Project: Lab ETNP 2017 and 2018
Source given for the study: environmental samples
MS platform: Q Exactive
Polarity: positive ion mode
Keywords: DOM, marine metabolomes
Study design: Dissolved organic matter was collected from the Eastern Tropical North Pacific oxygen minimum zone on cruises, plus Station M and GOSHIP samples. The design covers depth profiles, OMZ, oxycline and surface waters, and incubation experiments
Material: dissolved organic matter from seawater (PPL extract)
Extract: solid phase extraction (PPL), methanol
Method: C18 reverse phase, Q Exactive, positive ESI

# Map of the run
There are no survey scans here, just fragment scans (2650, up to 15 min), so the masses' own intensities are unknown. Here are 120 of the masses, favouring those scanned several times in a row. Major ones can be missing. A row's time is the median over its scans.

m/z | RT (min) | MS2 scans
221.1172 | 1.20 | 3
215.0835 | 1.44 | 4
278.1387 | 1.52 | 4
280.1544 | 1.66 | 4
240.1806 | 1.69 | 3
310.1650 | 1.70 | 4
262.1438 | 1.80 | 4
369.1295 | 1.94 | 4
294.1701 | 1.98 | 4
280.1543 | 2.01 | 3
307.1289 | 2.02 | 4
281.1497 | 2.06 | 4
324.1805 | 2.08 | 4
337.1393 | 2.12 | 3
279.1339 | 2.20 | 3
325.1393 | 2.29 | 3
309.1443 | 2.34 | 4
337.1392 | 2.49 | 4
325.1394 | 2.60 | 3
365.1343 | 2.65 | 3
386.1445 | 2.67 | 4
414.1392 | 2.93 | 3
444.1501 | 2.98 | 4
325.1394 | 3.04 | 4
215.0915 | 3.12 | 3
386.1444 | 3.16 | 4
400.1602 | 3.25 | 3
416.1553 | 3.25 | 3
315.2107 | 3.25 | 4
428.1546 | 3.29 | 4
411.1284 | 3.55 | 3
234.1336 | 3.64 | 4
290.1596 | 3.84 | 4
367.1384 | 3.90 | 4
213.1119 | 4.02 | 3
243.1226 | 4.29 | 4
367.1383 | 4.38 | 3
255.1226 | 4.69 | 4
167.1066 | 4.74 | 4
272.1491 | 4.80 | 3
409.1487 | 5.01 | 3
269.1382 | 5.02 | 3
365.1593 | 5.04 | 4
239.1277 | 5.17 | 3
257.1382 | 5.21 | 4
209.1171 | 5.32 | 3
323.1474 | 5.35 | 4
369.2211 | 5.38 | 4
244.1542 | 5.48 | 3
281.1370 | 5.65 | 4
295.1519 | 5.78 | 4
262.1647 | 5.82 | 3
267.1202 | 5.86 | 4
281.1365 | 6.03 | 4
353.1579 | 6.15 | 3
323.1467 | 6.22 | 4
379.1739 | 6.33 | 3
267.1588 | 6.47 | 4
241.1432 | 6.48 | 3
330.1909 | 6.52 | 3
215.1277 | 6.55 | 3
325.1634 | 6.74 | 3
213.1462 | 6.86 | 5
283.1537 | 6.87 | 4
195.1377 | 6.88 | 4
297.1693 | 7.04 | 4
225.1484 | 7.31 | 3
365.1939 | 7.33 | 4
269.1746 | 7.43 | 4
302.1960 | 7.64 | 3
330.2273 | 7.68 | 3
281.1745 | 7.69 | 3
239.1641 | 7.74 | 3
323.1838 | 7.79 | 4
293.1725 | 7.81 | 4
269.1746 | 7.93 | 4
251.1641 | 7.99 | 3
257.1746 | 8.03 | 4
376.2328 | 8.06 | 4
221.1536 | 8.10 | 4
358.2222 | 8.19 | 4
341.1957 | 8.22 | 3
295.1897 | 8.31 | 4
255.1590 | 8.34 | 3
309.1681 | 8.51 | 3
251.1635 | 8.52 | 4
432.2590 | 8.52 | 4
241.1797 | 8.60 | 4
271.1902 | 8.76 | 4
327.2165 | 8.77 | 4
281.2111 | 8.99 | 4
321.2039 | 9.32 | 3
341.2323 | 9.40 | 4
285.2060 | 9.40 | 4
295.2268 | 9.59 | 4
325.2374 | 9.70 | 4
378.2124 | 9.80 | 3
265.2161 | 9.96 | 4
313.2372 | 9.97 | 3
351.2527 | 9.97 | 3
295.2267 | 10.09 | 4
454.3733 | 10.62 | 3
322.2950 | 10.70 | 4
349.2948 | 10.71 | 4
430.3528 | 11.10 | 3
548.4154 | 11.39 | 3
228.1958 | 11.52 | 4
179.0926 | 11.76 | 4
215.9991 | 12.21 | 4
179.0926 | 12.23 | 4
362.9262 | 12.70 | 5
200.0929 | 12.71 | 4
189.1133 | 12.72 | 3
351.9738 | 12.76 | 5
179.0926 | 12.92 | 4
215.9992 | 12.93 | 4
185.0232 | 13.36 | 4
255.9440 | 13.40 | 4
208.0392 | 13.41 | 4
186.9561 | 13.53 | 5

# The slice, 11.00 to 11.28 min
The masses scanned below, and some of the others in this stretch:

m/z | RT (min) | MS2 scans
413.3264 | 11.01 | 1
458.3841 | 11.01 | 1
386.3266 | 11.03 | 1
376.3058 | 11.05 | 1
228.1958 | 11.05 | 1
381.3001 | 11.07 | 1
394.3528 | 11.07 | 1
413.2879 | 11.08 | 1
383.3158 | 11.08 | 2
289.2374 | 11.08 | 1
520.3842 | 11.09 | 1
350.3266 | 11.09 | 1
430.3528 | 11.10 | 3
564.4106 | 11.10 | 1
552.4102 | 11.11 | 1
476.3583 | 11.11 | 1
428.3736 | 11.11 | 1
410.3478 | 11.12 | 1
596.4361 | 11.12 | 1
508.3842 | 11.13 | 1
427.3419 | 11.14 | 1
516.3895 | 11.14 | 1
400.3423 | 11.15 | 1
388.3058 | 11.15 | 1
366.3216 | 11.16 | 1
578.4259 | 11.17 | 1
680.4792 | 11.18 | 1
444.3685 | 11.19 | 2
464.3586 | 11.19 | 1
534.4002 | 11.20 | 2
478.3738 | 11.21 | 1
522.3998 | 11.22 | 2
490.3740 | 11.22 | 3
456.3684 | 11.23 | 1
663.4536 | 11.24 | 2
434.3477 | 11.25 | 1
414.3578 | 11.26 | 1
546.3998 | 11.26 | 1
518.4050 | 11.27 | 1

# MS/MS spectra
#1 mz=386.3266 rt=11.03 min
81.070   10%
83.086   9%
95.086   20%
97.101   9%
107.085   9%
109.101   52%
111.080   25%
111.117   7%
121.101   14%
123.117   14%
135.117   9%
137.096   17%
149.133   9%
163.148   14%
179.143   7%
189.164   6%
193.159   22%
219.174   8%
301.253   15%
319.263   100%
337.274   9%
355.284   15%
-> Composition C22H44NO4+; not identified further. Confidence 1.00.
Peak assignments: 81.070 = C6H9+; 83.086 = C6H11+; 95.086 = C7H11+; 97.101 = C7H13+; 107.085 = C8H11+; 109.101 = C8H13+; 111.080 = C7H11O+; 111.117 = C8H15+; 135.117 = C10H15+; 149.133 = C11H17+; 163.148 = C12H19+; 179.143 = C12H19O+; 189.164 = C14H21+; 193.159 = C13H21O+; 301.253 = C21H33O+; 319.263 = C21H35O2+; 337.274 = C21H37O3+; 355.284 = C21H39O4+ (CH5N lost)

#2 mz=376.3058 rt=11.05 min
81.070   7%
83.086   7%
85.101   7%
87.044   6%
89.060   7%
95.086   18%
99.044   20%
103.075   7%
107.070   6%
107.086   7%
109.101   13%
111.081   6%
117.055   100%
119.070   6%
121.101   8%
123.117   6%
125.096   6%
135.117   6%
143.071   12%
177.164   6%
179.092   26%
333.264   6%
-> Ion formula probably C20H42NO5+. Confidence 0.56.
Peak assignments: 81.070 = C6H9+; 83.086 = C6H11+; 85.101 = C6H13+; 87.044 = C4H7O2+; 95.086 = C7H11+; 99.044 = C5H7O2+; 103.075 = C5H11O2+; 107.070 = C4H11O3+; 107.086 = C8H11+; 109.101 = C8H13+; 111.081 = C7H11O+; 117.055 = C5H9O3+; 119.070 = C5H11O3+; 125.096 = C8H13O+; 135.117 = C10H15+; 143.071 = C7H11O3+; 177.164 = C13H21+; 179.092 = C7H15O5+ (C13H27N lost); 333.264 = C18H37O5+ (C2H5N lost)

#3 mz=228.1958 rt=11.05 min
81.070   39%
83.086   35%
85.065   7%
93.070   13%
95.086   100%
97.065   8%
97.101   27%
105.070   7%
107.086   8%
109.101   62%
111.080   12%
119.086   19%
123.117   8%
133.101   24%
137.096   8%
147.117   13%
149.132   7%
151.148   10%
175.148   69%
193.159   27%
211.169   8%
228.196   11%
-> Composition C13H26NO2+; not identified further. Confidence 1.00. Likely class: Fatty Acyls.
Peak assignments: 81.070 = C6H9+ (C7H17NO2 lost); 83.086 = C6H11+ (C7H15NO2 lost); 85.065 = C5H9O+ (C8H17NO lost); 93.070 = C7H9+; 95.086 = C7H11+ (C6H15NO2 lost); 97.065 = C6H9O+ (C7H17NO lost); 97.101 = C7H13+ (C6H13NO2 lost); 105.070 = C8H9+; 107.086 = C8H11+; 109.101 = C8H13+ (C5H13NO2 lost); 111.080 = C7H11O+ (C6H15NO lost); 119.086 = C9H11+; 147.117 = C11H15+; 149.132 = C11H17+; 151.148 = C11H19+ (C2H7NO2 lost); 175.148 = C13H19+ (2 H2O + NH3 lost); 193.159 = C13H21O+ (H2O + NH3 lost); 211.169 = C13H23O2+ (NH3 lost); 228.196 = precursor

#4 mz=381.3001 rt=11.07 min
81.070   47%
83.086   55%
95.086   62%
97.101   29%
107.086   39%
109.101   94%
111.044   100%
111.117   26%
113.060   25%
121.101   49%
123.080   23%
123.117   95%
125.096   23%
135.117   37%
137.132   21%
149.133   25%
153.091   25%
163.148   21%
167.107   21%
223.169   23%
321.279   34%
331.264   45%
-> Composition C23H41O4+; not identified further. Confidence 1.00.
Peak assignments: 81.070 = C6H9+; 83.086 = C6H11+; 95.086 = C7H11+; 97.101 = C7H13+; 107.086 = C8H11+; 109.101 = C8H13+; 111.044 = C6H7O2+; 111.117 = C8H15+; 113.060 = C6H9O2+; 125.096 = C8H13O+; 135.117 = C10H15+; 137.132 = C10H17+; 149.133 = C11H17+; 153.091 = C9H13O2+; 163.148 = C12H19+; 167.107 = C10H15O2+; 223.169 = C14H23O2+ (C9H18O2 lost); 321.279 = C21H37O2+ (C2H4O2 lost); 331.264 = C22H35O2+

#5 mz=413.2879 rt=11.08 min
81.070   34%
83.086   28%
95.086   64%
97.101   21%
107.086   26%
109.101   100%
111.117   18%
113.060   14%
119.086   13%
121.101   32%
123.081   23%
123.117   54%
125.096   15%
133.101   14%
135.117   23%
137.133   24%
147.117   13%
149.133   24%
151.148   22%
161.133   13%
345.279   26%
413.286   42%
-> Ion formula probably C21H42NaO6+. This ion alone may not settle the call. Confidence 0.70.
Peak assignments: 81.070 = C6H9+; 83.086 = C6H11+; 95.086 = C7H11+; 97.101 = C7H13+; 107.086 = C8H11+; 109.101 = C8H13+; 111.117 = C8H15+; 113.060 = C6H9O2+; 119.086 = C9H11+; 125.096 = C8H13O+; 135.117 = C10H15+; 137.133 = C10H17+; 147.117 = C11H15+; 149.133 = C11H17+; 151.148 = C11H19+; 161.133 = C12H17+; 413.286 = precursor

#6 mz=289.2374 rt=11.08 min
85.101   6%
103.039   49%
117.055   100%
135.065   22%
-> C16H33O4+; most likely C16H32O4 as [M+H]+. No structure assigned. Confidence 0.96.
Peak assignments: 85.101 = C6H13+; 103.039 = C4H7O3+ (C12H26O lost); 117.055 = C5H9O3+ (C11H24O lost); 135.065 = C5H11O4+ (C11H22 lost)

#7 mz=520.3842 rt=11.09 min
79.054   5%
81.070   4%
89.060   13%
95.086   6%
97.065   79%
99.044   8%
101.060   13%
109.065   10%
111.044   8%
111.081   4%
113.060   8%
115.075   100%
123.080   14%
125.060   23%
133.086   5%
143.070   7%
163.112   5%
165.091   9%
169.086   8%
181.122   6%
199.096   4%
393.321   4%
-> Ion formula probably C27H54NO8+. This ion alone may not settle the call. Confidence 0.67.
Peak assignments: 79.054 = C6H7+; 81.070 = C6H9+; 95.086 = C7H11+; 97.065 = C6H9O+; 99.044 = C5H7O2+; 101.060 = C5H9O2+; 109.065 = C7H9O+; 111.044 = C6H7O2+; 111.081 = C7H11O+; 113.060 = C6H9O2+; 115.075 = C6H11O2+; 125.060 = C7H9O2+; 143.070 = C7H11O3+; 163.112 = C11H15O+; 165.091 = C10H13O2+; 169.086 = C9H13O3+; 181.122 = C11H17O2+; 199.096 = C10H15O4+; 393.321 = C21H45O6+ (C6H9NO2 lost)

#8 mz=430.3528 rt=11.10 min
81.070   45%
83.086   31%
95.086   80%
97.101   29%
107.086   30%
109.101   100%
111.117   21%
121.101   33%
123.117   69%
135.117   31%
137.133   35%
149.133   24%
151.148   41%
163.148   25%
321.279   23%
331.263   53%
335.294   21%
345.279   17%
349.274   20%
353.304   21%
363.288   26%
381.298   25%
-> C24H48NO5+; most likely C24H44O5 as [M+NH4]+. No structure assigned. Confidence 0.98.
Peak assignments: 81.070 = C6H9+; 83.086 = C6H11+; 95.086 = C7H11+; 97.101 = C7H13+; 107.086 = C8H11+; 109.101 = C8H13+; 111.117 = C8H15+; 135.117 = C10H15+; 137.133 = C10H17+; 149.133 = C11H17+; 151.148 = C11H19+; 163.148 = C12H19+; 321.279 = C21H37O2+; 331.263 = C22H35O2+; 335.294 = C22H39O2+; 345.279 = C23H37O2+; 349.274 = C22H37O3+; 353.304 = C22H41O3+ (C2H7NO2 lost)

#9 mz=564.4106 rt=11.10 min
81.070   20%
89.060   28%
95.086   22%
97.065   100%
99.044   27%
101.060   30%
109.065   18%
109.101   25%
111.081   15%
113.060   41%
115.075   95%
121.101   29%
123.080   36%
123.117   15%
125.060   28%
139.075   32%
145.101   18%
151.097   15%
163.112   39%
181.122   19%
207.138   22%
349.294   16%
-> Ion formula probably C29H58NO9+. This ion alone may not settle the call. Confidence 0.77.
Peak assignments: 81.070 = C6H9+; 89.060 = C4H9O2+; 95.086 = C7H11+; 97.065 = C6H9O+; 99.044 = C5H7O2+; 101.060 = C5H9O2+; 109.065 = C7H9O+; 109.101 = C8H13+; 111.081 = C7H11O+; 113.060 = C6H9O2+; 115.075 = C6H11O2+; 125.060 = C7H9O2+; 139.075 = C8H11O2+; 145.101 = C11H13+; 151.097 = C6H15O4+; 163.112 = C11H15O+; 181.122 = C11H17O2+; 207.138 = C13H19O2+; 349.294 = C19H41O5+

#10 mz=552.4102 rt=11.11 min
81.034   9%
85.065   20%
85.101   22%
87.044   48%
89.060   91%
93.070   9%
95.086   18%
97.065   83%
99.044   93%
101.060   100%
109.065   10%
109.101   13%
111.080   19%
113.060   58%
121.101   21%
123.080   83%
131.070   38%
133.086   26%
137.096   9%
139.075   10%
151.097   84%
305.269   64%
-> Ion formula probably C28H58NO9+. This spectrum alone may not be enough to confirm it. Confidence 0.57.
Peak assignments: 81.034 = C5H5O+; 85.065 = C5H9O+; 85.101 = C6H13+; 87.044 = C4H7O2+; 89.060 = C4H9O2+; 93.070 = C7H9+; 95.086 = C7H11+; 97.065 = C6H9O+; 99.044 = C5H7O2+; 101.060 = C5H9O2+; 109.065 = C7H9O+; 109.101 = C8H13+; 111.080 = C7H11O+; 113.060 = C6H9O2+; 131.070 = C6H11O3+; 139.075 = C8H11O2+; 151.097 = C6H15O4+; 305.269 = C17H37O4+

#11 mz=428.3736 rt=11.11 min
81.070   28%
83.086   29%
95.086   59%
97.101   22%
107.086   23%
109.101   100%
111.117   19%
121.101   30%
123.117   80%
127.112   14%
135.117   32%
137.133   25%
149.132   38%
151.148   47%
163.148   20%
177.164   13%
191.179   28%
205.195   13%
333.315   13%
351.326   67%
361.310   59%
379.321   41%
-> Composition C25H50NO4+; not identified further. Confidence 1.00.
Peak assignments: 81.070 = C6H9+; 83.086 = C6H11+; 95.086 = C7H11+; 97.101 = C7H13+; 107.086 = C8H11+; 109.101 = C8H13+; 111.117 = C8H15+; 127.112 = C8H15O+; 135.117 = C10H15+; 137.133 = C10H17+; 149.132 = C11H17+; 151.148 = C11H19+; 163.148 = C12H19+; 177.164 = C13H21+; 191.179 = C14H23+; 205.195 = C15H25+; 333.315 = C23H41O+; 351.326 = C23H43O2+ (C2H7NO2 lost); 361.310 = C24H41O2+; 379.321 = C24H43O3+

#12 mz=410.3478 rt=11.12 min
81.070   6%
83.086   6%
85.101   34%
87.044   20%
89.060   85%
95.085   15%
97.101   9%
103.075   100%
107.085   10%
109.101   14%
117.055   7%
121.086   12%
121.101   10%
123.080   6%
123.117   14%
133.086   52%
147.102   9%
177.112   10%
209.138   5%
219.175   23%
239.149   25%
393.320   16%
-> C21H48NO6+; most likely C21H44O6 as [M+NH4]+. No structure assigned. Confidence 0.96.
Peak assignments: 81.070 = C6H9+; 83.086 = C6H11+; 85.101 = C6H13+; 87.044 = C4H7O2+; 95.085 = C7H11+; 97.101 = C7H13+; 103.075 = C5H11O2+; 107.085 = C8H11+; 109.101 = C8H13+; 117.055 = C5H9O3+; 147.102 = C7H15O3+; 209.138 = C9H21O5+; 219.175 = C15H23O+; 239.149 = C10H23O6+ (C11H25N lost); 393.320 = C21H45O6+ (NH3 lost)
Structure candidates for C21H44O6 [M+NH4]+, most likely first: 2-[2-[2-[2-(2-undecoxyethoxy)ethoxy]ethoxy]ethoxy]ethanol, CCCCCCCCCCCOCCOCCOCCOCCOCCO 0.45; CCCCCCCCCCOCCOCCOCCOCCOCCOC 0.07; something else 0.48

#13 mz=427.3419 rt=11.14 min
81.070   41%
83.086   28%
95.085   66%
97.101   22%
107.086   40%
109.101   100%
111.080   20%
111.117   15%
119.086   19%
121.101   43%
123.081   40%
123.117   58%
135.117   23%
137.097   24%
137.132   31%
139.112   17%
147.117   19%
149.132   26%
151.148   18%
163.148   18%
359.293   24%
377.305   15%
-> C25H47O5+; most likely C25H46O5 as [M+H]+. No structure assigned. Confidence 0.87.
Peak assignments: 81.070 = C6H9+; 83.086 = C6H11+; 95.085 = C7H11+; 97.101 = C7H13+; 107.086 = C8H11+; 109.101 = C8H13+; 111.080 = C7H11O+; 111.117 = C8H15+; 119.086 = C9H11+; 135.117 = C10H15+; 137.132 = C10H17+; 139.112 = C9H15O+; 147.117 = C11H15+; 149.132 = C11H17+; 151.148 = C11H19+; 163.148 = C12H19+; 377.305 = C24H41O3+

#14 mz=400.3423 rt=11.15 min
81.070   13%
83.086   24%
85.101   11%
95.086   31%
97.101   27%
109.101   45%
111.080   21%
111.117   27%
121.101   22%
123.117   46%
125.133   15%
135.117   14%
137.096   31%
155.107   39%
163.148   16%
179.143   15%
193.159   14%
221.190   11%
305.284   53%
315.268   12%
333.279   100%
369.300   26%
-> Composition C23H46NO4+; not identified further. Confidence 1.00.
Peak assignments: 81.070 = C6H9+; 83.086 = C6H11+; 85.101 = C6H13+; 95.086 = C7H11+; 97.101 = C7H13+; 109.101 = C8H13+; 111.080 = C7H11O+; 111.117 = C8H15+; 125.133 = C9H17+; 135.117 = C10H15+; 155.107 = C9H15O2+; 163.148 = C12H19+; 179.143 = C12H19O+; 193.159 = C13H21O+; 305.284 = C21H37O+; 315.268 = C22H35O+; 333.279 = C22H37O2+; 369.300 = C22H41O4+ (CH5N lost)

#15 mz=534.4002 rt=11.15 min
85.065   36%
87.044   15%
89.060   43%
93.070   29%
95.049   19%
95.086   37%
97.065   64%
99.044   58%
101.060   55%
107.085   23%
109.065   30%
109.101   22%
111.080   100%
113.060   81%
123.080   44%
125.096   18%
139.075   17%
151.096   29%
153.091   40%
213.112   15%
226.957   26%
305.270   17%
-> Ion formula probably C28H56NO8+. Confidence 0.53.
Peak assignments: 85.065 = C5H9O+; 87.044 = C4H7O2+; 93.070 = C7H9+; 95.049 = C6H7O+; 95.086 = C7H11+; 97.065 = C6H9O+; 99.044 = C5H7O2+; 101.060 = C5H9O2+; 107.085 = C8H11+; 109.065 = C7H9O+; 109.101 = C8H13+; 111.080 = C7H11O+; 113.060 = C6H9O2+; 125.096 = C8H13O+; 139.075 = C8H11O2+; 151.096 = C6H15O4+; 153.091 = C9H13O2+; 213.112 = C11H17O4+

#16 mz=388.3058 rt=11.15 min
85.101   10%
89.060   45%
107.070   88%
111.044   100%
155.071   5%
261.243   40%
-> Composition C21H42NO5+; not identified further. Confidence 0.96.
Peak assignments: 85.101 = C6H13+; 107.070 = C4H11O3+; 111.044 = C6H7O2+; 155.071 = C8H11O3+; 261.243 = C15H33O3+ (C6H9NO2 lost)

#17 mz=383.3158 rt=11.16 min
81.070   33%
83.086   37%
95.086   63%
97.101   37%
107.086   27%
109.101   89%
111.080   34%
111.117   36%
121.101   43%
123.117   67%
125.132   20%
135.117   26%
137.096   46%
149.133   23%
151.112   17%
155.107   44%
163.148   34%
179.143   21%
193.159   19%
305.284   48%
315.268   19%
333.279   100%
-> C23H43O4+; most likely C23H42O4 as [M+H]+. No structure assigned. Confidence 0.92.
Peak assignments: 81.070 = C6H9+; 83.086 = C6H11+; 95.086 = C7H11+; 97.101 = C7H13+; 107.086 = C8H11+; 109.101 = C8H13+; 111.080 = C7H11O+; 111.117 = C8H15+; 125.132 = C9H17+; 135.117 = C10H15+; 149.133 = C11H17+; 151.112 = C10H15O+; 155.107 = C9H15O2+; 163.148 = C12H19+; 179.143 = C12H19O+; 193.159 = C13H21O+ (C10H22O3 lost); 305.284 = C21H37O+ (C2H6O3 lost); 315.268 = C22H35O+; 333.279 = C22H37O2+

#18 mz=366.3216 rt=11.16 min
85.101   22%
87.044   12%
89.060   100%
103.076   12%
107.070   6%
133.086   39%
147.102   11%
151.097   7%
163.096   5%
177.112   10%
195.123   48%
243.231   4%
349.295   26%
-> C19H44NO5+; most likely C19H40O5 as [M+NH4]+. No structure assigned. Confidence 0.96.
Peak assignments: 85.101 = C6H13+; 87.044 = C4H7O2+; 103.076 = C5H11O2+; 107.070 = C4H11O3+; 147.102 = C7H15O3+; 151.097 = C6H15O4+; 163.096 = C7H15O4+; 195.123 = C8H19O5+ (C11H25N lost); 349.295 = C19H41O5+ (NH3 lost)
Structure candidates for C19H40O5 [M+NH4]+, most likely first: 2-[2-[2-(2-undecoxyethoxy)ethoxy]ethoxy]ethanol, CCCCCCCCCCCOCCOCCOCCOCCO 0.49; something else 0.51

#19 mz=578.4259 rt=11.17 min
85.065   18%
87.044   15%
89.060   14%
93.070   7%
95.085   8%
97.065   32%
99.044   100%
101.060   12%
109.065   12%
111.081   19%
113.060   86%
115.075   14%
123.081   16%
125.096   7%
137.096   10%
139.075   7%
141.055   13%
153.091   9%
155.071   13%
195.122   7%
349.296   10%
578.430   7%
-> Ion formula probably C28H61NNaO9+. This ion alone may not settle the call. Confidence 0.61.
Peak assignments: 85.065 = C5H9O+; 87.044 = C4H7O2+; 89.060 = C4H9O2+; 93.070 = C7H9+; 95.085 = C7H11+; 97.065 = C6H9O+; 99.044 = C5H7O2+; 101.060 = C5H9O2+; 109.065 = C7H9O+; 111.081 = C7H11O+; 113.060 = C6H9O2+; 115.075 = C6H11O2+; 125.096 = C8H13O+; 139.075 = C8H11O2+; 141.055 = C7H9O3+; 153.091 = C9H13O2+; 155.071 = C8H11O3+; 195.122 = C8H19O5+; 349.296 = C19H41O5+; 578.430 = precursor

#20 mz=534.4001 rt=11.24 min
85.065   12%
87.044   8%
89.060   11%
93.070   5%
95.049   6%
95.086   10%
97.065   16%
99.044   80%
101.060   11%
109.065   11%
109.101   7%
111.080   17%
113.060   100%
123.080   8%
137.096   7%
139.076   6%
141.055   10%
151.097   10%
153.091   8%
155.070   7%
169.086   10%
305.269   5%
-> Ion formula probably C28H56NO8+. Confidence 0.53.
Peak assignments: 85.065 = C5H9O+; 87.044 = C4H7O2+; 93.070 = C7H9+; 95.049 = C6H7O+; 95.086 = C7H11+; 97.065 = C6H9O+; 99.044 = C5H7O2+; 101.060 = C5H9O2+; 109.065 = C7H9O+; 109.101 = C8H13+; 111.080 = C7H11O+; 113.060 = C6H9O2+; 139.076 = C8H11O2+; 141.055 = C7H9O3+; 151.097 = C6H15O4+; 153.091 = C9H13O2+; 155.070 = C8H11O3+; 169.086 = C9H13O3+; 305.269 = C17H37O4+

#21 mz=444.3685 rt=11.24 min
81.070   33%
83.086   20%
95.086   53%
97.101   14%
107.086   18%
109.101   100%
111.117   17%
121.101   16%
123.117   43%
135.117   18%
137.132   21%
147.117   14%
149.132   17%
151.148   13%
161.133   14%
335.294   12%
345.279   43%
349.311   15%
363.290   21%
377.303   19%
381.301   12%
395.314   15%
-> Elutes with scan 13, and the two masses fit one molecule, C25H46O5, as [M+H]+ there and [M+NH4]+ here. So this ion is probably C25H50NO5+.
Peak assignments: 81.070 = C6H9+; 83.086 = C6H11+; 95.086 = C7H11+; 97.101 = C7H13+; 107.086 = C8H11+; 109.101 = C8H13+; 111.117 = C8H15+; 135.117 = C10H15+; 137.132 = C10H17+; 147.117 = C11H15+; 149.132 = C11H17+; 151.148 = C11H19+; 161.133 = C12H17+; 335.294 = C22H39O2+; 345.279 = C23H37O2+; 363.290 = C23H39O3+; 381.301 = C23H41O4+

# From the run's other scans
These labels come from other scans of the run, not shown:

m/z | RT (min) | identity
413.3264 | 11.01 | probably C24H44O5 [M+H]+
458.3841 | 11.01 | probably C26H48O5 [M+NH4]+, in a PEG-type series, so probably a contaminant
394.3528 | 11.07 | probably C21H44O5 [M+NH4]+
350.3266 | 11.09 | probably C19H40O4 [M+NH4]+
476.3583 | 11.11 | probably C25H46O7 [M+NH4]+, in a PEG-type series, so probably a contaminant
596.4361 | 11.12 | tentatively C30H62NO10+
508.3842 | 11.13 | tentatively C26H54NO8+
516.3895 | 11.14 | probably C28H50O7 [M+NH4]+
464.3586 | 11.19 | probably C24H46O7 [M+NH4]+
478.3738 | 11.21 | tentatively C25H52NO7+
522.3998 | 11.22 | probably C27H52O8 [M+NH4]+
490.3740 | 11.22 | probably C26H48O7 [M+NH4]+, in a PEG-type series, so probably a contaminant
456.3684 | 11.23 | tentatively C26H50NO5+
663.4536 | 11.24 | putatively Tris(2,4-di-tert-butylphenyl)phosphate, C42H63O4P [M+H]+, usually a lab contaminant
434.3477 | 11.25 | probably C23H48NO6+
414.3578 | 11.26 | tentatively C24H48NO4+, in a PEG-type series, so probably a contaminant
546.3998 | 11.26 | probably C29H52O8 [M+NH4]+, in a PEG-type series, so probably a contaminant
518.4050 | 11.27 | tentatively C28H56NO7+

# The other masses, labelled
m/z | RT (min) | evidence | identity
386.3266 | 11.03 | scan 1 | C22H44NO4+
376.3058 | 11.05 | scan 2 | tentatively C20H42NO5+
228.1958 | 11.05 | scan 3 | C13H26NO2+
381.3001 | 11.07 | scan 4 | C23H41O4+
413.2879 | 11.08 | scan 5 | tentatively C21H42NaO6+
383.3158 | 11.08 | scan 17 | probably C23H42O4 [M+H]+
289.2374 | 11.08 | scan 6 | probably C16H32O4 [M+H]+
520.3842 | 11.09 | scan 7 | tentatively C27H54NO8+, in a PEG-type series, so probably a contaminant
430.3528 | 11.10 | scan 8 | probably C24H44O5 [M+NH4]+
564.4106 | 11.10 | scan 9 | tentatively C29H58NO9+, in a PEG-type series, so probably a contaminant
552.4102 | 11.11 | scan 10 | tentatively C28H58NO9+
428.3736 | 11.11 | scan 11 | C25H50NO4+
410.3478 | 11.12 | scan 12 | probably C21H44O6 [M+NH4]+, in a PEG-type series, so probably a contaminant
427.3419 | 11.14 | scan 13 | probably C25H46O5 [M+H]+
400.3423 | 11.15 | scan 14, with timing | probably [M+NH4]+ of the molecule that gives 383.3158 (C23H42O4)
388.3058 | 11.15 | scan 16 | C21H42NO5+
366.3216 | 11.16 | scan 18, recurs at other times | probably C19H40O5 [M+NH4]+ (perhaps background, or a peak's tail)
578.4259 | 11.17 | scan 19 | tentatively C28H61NNaO9+, in a PEG-type series, so probably a contaminant
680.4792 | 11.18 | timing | probably [M+NH4]+ of the molecule that gives 663.4536 (putatively Tris(2,4-di-tert-butylphenyl)phosphate), usually a lab contaminant
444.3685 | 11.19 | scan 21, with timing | probably [M+NH4]+ of the molecule that gives 427.3419 (C25H46O5)
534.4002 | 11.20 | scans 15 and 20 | tentatively C28H56NO8+, in a PEG-type series, so probably a contaminant

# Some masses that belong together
- At 11.08 min, 2 masses probably come from one molecule, C23H42O4: 383.3158 [M+H]+ and 400.3423 [M+NH4]+.
- At 11.14 min, 2 masses probably come from one molecule, C25H46O5: 427.3419 [M+H]+ and 444.3685 [M+NH4]+.
- At 11.24 min, 2 masses probably come from one molecule, putatively Tris(2,4-di-tert-butylphenyl)phosphate (C42H63O4P), usually a lab contaminant: 663.4536 [M+H]+ and 680.4792 [M+NH4]+.